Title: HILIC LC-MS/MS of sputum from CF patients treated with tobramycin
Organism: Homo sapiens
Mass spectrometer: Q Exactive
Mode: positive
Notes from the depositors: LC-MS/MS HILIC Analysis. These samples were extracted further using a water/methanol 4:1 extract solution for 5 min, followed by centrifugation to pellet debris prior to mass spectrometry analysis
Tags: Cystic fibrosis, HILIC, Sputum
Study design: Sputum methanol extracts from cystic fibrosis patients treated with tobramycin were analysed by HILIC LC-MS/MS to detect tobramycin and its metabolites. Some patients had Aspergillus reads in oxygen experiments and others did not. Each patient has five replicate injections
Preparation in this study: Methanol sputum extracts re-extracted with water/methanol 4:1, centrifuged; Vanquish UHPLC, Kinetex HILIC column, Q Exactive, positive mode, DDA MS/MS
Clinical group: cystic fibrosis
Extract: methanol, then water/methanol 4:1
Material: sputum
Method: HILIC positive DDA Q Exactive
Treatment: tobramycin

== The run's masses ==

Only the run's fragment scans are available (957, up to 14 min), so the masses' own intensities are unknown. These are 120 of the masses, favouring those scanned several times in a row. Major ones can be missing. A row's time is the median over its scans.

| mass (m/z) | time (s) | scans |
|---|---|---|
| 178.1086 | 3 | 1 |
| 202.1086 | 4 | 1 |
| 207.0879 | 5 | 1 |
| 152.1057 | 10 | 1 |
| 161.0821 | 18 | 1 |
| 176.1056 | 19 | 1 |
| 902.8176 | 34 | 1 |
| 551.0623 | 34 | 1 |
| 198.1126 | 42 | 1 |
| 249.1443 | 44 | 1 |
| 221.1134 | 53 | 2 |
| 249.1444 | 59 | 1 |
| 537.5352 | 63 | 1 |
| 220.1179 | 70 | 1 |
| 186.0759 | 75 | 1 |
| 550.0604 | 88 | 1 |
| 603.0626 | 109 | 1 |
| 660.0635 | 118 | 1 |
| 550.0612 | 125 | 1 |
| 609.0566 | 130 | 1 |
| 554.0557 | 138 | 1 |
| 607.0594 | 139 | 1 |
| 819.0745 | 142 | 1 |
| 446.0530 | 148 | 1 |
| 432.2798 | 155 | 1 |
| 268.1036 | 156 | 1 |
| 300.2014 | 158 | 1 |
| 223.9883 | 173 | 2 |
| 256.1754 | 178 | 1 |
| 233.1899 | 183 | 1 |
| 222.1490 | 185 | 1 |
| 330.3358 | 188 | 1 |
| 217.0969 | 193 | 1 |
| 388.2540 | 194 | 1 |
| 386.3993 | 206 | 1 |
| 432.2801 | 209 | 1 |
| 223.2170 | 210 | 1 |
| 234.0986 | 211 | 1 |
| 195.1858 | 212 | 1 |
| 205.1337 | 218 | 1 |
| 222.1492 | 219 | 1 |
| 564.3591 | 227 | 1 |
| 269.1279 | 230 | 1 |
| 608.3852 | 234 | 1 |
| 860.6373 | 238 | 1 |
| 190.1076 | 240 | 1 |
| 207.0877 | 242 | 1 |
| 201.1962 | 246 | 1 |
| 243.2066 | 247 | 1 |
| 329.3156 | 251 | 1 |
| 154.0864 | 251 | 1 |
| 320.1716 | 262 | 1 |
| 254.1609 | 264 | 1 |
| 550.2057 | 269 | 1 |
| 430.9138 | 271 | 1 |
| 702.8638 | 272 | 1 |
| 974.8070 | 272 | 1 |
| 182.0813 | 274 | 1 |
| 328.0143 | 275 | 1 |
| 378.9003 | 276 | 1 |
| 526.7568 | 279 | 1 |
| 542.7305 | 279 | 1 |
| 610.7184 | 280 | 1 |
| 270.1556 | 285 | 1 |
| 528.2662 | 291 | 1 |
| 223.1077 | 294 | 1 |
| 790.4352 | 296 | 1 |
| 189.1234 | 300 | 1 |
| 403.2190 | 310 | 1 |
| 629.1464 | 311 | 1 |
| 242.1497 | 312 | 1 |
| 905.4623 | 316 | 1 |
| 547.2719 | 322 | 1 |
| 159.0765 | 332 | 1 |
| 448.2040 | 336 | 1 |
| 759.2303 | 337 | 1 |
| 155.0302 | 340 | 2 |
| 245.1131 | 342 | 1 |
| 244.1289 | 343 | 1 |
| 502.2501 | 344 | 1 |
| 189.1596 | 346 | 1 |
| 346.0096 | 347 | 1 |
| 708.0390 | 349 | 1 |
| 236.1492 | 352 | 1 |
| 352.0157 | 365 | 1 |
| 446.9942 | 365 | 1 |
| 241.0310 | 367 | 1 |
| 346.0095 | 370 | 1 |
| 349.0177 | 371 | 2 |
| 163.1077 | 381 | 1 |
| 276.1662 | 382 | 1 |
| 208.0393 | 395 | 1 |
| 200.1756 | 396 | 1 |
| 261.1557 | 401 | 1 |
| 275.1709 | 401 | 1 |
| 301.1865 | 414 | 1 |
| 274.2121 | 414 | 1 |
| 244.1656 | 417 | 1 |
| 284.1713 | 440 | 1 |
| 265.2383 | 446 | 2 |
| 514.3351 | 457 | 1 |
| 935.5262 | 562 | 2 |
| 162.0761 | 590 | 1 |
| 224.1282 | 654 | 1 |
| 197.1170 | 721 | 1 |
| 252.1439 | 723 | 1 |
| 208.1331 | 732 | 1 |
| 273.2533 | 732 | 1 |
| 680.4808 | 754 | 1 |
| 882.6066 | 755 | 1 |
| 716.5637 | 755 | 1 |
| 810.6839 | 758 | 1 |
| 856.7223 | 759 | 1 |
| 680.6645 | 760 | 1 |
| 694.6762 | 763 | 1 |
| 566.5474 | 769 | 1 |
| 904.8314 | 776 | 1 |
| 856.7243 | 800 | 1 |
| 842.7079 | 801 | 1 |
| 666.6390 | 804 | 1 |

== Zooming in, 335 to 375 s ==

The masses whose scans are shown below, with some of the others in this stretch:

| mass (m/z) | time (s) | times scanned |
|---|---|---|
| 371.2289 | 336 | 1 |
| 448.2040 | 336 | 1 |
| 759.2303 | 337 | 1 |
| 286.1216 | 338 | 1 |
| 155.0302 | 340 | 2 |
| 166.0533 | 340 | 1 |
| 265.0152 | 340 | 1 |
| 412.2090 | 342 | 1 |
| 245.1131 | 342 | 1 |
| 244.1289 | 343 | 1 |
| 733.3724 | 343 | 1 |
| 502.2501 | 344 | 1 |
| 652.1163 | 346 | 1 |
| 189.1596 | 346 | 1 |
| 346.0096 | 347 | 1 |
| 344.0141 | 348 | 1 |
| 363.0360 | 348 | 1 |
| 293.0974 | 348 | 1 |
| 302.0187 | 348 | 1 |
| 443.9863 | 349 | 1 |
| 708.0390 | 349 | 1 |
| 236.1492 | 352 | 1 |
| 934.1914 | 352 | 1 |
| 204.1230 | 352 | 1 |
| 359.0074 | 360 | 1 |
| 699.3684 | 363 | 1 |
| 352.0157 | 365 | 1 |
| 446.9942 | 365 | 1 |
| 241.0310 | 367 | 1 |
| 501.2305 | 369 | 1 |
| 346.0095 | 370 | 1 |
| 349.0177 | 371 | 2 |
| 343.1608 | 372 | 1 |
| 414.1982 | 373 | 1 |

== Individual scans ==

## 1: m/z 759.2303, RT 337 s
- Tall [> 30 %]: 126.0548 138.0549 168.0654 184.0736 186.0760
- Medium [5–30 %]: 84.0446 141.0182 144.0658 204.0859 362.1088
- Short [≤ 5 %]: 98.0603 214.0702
Small ions: 168.0654 C8H10NO3+, 144.0658 C6H10NO3+, 138.0549 C7H8NO2+, 126.0548 C6H8NO2+, 84.0446 C4H6NO+. Ranked ion formulas (unconfirmed): C28H43N2O22+ 0.40. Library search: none.

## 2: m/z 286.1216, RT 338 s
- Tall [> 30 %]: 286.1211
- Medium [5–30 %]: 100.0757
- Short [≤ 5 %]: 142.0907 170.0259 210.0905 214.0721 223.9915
Small ions: 100.0757 C5H10NO+. Ranked ion formulas (unconfirmed): C20H16NO+ 0.11. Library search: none.

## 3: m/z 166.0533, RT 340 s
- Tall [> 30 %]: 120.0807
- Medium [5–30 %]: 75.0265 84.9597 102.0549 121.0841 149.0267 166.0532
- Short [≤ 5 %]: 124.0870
Ion formula probably C5H12NO3S+. Much of the strong signal is not assigned to this ion.

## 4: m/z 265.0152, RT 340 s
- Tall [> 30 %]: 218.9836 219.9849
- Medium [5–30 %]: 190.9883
Likely inorganic or metal-containing ion.

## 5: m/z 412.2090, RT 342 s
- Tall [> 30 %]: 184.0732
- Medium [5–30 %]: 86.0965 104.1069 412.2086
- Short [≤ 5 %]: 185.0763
Tentatively the lipid LPC 9:1;O (C17H34NO8P, [M+H]+).
Fragment ions:
412.2086 C17H35NO8P+ (precursor)
184.0732 C5H15NO4P+
104.1069 C5H14NO+
86.0965 C5H12N+

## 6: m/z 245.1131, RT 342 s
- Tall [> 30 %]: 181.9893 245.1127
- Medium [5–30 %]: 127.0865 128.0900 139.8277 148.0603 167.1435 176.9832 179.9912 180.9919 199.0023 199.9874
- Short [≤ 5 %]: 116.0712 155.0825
Ion formula probably C10H17N2O5+.

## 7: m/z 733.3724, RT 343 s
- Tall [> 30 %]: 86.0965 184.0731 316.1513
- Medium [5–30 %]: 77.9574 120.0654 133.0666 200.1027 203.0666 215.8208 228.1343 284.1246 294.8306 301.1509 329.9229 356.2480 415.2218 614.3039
Small ions: 120.0654 C4H10NO3+, 86.0965 C5H12N+. Formula: undetermined. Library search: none.

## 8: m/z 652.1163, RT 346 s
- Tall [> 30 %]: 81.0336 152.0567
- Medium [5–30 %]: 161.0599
Tentatively Cc1cn(C2CC(O)C(COP(=O)(O)OC3CC(n4cnc5c(=O)[nH]c(N)nc54)OC3COP(=O)(O)O)O2)c(=O)[nH]c1=O or a related isomer (C20H27N7O14P2, [M+H]+). Class: Pyrimidine nucleotides.
Fragment ions:
152.0567 C5H6N5O+
81.0336 C5H5O+
Ranked candidates for C20H27N7O14P2 [M+H]+:
Cc1cn(C2CC(O)C(COP(=O)(O)OC3CC(n4cnc5c(=O)[nH]c(N)nc54)OC3COP(=O)(O)O)O2)c(=O)[nH]c1=O (0.42)
Cc1cn(C2CC(OP(=O)(O)OCC3OC(n4cnc5c(=O)[nH]c(N)nc54)CC3O)C(COP(=O)(O)O)O2)c(=O)[nH]c1=O (0.18)
Cc1cn(C2CC(OP(=O)(O)O)C(COP(=O)(O)O)(CC3OC(n4cnc5c(=O)[nH]c(N)nc54)CC3O)O2)c(=O)[nH]c1=O (0.03)
not listed (0.37)

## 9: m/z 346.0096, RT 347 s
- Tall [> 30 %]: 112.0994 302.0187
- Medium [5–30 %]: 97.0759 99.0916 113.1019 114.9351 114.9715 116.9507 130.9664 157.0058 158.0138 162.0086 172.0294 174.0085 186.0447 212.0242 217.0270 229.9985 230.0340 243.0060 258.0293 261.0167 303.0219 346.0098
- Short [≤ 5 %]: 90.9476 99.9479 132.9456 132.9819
Losses from the precursor: CO2 to 302.0187. Small ions: 99.0916 C5H11N2+, 97.0759 C5H9N2+. Formula: undetermined. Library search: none.

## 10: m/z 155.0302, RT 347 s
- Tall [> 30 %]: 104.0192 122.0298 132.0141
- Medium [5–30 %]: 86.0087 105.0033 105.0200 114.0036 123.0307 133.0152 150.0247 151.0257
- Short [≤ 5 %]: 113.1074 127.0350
Likely magnesium adduct ion: MgC4H7N2O3+.

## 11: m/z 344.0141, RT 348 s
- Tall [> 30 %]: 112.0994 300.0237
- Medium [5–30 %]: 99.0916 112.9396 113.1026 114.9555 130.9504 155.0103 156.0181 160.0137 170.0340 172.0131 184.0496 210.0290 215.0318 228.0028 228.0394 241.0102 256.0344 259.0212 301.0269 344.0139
Losses from the precursor: CO2 to 300.0237. Small ions: 99.0916 C5H11N2+. Formula: undetermined. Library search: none.

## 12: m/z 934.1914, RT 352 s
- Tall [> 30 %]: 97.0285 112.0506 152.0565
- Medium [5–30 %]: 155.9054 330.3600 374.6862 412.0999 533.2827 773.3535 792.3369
Small ions: 112.0506 C4H6N3O+, 97.0285 C5H5O2+. Formula: undetermined. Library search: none.

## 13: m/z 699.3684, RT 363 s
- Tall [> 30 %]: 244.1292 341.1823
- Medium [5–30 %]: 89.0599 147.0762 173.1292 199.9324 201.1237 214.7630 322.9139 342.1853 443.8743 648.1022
Small ions: 147.0762 C5H11N2O3+, 89.0599 C4H9O2+. Formula: undetermined. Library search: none.

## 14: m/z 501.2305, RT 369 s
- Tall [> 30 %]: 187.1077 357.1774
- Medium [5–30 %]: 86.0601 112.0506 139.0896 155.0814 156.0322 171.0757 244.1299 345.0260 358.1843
Small ions: 171.0757 C7H11N2O3+, 155.0814 C7H11N2O2+, 112.0506 C4H6N3O+, 86.0601 C4H8NO+. Formula: undetermined. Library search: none.

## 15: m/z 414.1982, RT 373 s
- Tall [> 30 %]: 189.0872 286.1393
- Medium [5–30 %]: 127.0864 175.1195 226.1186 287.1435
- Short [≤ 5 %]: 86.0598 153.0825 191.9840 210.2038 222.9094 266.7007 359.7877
Formula: undetermined. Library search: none.

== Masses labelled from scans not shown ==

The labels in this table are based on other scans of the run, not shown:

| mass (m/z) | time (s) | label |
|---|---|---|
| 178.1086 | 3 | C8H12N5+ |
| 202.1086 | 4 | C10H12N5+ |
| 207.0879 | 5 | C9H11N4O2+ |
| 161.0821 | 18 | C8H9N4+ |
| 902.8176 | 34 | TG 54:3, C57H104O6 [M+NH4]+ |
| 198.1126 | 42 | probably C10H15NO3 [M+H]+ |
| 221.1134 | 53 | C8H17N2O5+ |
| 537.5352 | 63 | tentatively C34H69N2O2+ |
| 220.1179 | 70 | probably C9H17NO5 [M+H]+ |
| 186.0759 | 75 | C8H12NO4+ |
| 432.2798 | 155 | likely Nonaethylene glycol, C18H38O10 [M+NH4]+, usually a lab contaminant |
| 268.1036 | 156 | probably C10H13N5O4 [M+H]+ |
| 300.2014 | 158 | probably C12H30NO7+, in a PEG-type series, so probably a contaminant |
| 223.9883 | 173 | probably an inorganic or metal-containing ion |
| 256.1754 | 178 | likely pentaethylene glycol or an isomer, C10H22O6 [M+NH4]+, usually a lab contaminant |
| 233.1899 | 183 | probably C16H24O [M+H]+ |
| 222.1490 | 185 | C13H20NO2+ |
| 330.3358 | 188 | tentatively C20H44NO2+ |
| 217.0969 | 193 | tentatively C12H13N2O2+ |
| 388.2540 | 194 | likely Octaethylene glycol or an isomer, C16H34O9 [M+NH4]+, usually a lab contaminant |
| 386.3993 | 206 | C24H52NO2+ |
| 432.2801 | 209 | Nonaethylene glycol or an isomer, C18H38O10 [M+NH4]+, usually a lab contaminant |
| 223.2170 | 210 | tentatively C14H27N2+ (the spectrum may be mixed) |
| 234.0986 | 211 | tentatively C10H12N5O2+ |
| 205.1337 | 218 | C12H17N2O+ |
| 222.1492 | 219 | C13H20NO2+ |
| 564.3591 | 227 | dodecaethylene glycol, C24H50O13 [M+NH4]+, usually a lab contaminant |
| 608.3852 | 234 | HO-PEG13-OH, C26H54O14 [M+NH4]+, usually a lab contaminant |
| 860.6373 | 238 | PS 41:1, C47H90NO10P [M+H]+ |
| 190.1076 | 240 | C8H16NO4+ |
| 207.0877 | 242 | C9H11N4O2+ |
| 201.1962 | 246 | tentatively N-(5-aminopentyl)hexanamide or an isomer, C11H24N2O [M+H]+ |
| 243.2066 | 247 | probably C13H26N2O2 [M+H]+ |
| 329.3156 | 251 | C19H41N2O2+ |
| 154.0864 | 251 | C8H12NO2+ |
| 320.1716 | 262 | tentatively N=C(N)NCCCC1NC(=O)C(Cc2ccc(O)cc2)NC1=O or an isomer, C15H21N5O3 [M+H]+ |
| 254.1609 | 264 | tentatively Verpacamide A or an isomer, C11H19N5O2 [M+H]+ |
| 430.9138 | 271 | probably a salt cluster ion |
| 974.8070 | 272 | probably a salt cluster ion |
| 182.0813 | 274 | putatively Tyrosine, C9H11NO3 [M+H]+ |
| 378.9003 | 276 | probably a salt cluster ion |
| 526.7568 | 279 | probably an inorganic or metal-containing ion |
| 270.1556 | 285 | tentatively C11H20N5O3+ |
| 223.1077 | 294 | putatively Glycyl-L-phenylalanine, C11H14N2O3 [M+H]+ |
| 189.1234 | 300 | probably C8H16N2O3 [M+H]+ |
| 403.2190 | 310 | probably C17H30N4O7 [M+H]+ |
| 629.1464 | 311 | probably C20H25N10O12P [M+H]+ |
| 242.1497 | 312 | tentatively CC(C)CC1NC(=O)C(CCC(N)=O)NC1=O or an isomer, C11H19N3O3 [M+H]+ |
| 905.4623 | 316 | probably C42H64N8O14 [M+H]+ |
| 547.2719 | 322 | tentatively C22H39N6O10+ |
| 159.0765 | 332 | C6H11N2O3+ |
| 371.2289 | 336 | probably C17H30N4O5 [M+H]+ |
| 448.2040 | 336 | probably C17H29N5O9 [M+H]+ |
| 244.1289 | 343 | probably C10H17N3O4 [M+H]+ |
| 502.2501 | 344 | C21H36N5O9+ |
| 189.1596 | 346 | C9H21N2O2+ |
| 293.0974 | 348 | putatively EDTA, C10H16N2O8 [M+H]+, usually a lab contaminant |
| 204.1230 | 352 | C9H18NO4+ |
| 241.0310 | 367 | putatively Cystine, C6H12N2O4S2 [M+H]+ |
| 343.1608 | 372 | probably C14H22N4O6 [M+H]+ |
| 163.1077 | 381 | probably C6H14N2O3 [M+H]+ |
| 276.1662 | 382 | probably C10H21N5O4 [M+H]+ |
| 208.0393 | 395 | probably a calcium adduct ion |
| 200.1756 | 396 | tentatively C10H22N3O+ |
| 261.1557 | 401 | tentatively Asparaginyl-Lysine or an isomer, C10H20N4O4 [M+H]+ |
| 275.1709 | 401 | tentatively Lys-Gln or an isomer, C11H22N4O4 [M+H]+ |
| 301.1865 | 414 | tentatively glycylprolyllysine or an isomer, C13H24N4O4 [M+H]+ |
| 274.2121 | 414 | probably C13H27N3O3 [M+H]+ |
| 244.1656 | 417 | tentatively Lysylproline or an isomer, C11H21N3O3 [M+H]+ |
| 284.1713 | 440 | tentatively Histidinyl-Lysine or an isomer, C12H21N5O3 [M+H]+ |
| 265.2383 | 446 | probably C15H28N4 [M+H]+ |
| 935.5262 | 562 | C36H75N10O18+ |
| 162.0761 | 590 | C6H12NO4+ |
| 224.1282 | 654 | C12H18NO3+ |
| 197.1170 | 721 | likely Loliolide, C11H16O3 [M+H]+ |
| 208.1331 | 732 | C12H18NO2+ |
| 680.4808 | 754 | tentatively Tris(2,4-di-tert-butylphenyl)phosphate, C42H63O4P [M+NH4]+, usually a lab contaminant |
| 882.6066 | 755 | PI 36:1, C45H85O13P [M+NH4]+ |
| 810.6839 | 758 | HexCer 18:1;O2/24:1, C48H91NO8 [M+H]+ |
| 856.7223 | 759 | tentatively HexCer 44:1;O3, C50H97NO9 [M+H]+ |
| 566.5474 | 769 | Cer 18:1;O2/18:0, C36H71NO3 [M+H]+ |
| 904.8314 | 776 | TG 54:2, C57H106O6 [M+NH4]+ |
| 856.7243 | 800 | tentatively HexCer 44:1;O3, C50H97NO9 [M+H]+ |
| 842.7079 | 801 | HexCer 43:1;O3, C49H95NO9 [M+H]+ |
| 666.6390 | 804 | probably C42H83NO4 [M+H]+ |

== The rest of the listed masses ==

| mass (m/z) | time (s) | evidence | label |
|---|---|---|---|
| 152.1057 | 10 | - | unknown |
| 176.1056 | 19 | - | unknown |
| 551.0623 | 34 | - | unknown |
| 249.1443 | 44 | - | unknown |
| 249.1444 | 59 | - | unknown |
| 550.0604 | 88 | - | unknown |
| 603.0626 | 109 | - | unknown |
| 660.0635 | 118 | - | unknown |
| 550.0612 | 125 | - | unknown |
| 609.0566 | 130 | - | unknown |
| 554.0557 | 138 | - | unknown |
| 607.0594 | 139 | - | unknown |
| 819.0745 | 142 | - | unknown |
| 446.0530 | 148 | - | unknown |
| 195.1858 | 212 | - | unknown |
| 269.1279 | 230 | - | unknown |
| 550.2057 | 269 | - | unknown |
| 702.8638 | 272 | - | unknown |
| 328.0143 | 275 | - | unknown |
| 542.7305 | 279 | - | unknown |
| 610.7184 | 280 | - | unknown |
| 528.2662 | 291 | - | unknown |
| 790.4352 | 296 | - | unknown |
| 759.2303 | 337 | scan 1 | unknown |
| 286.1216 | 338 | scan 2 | unknown |
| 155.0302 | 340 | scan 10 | probably a magnesium adduct ion |
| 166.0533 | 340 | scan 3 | tentatively C5H12NO3S+ (the spectrum may be mixed) |
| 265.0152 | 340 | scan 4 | probably an inorganic or metal-containing ion |
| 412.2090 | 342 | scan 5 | tentatively LPC 9:1;O, C17H34NO8P [M+H]+ |
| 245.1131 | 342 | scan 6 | tentatively C10H17N2O5+ |
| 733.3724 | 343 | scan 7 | unknown |
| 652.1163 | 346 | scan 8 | tentatively Cc1cn(C2CC(O)C(COP(=O)(O)OC3CC(n4cnc5c(=O)[nH]c(N)nc54)OC3COP(=O)(O)O)O2)c(=O)[nH]c1=O or an isomer, C20H27N7O14P2 [M+H]+ |
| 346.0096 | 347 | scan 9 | unknown |
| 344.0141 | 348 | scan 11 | unknown |
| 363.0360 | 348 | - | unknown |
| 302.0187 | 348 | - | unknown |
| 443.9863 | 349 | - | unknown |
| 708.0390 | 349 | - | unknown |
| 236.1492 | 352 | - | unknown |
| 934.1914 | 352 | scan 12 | unknown |
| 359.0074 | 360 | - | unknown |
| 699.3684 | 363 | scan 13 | unknown |
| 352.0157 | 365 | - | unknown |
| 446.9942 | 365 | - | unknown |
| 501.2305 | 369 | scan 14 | unknown |
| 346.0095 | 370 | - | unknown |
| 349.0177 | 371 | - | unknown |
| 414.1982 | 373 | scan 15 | unknown |
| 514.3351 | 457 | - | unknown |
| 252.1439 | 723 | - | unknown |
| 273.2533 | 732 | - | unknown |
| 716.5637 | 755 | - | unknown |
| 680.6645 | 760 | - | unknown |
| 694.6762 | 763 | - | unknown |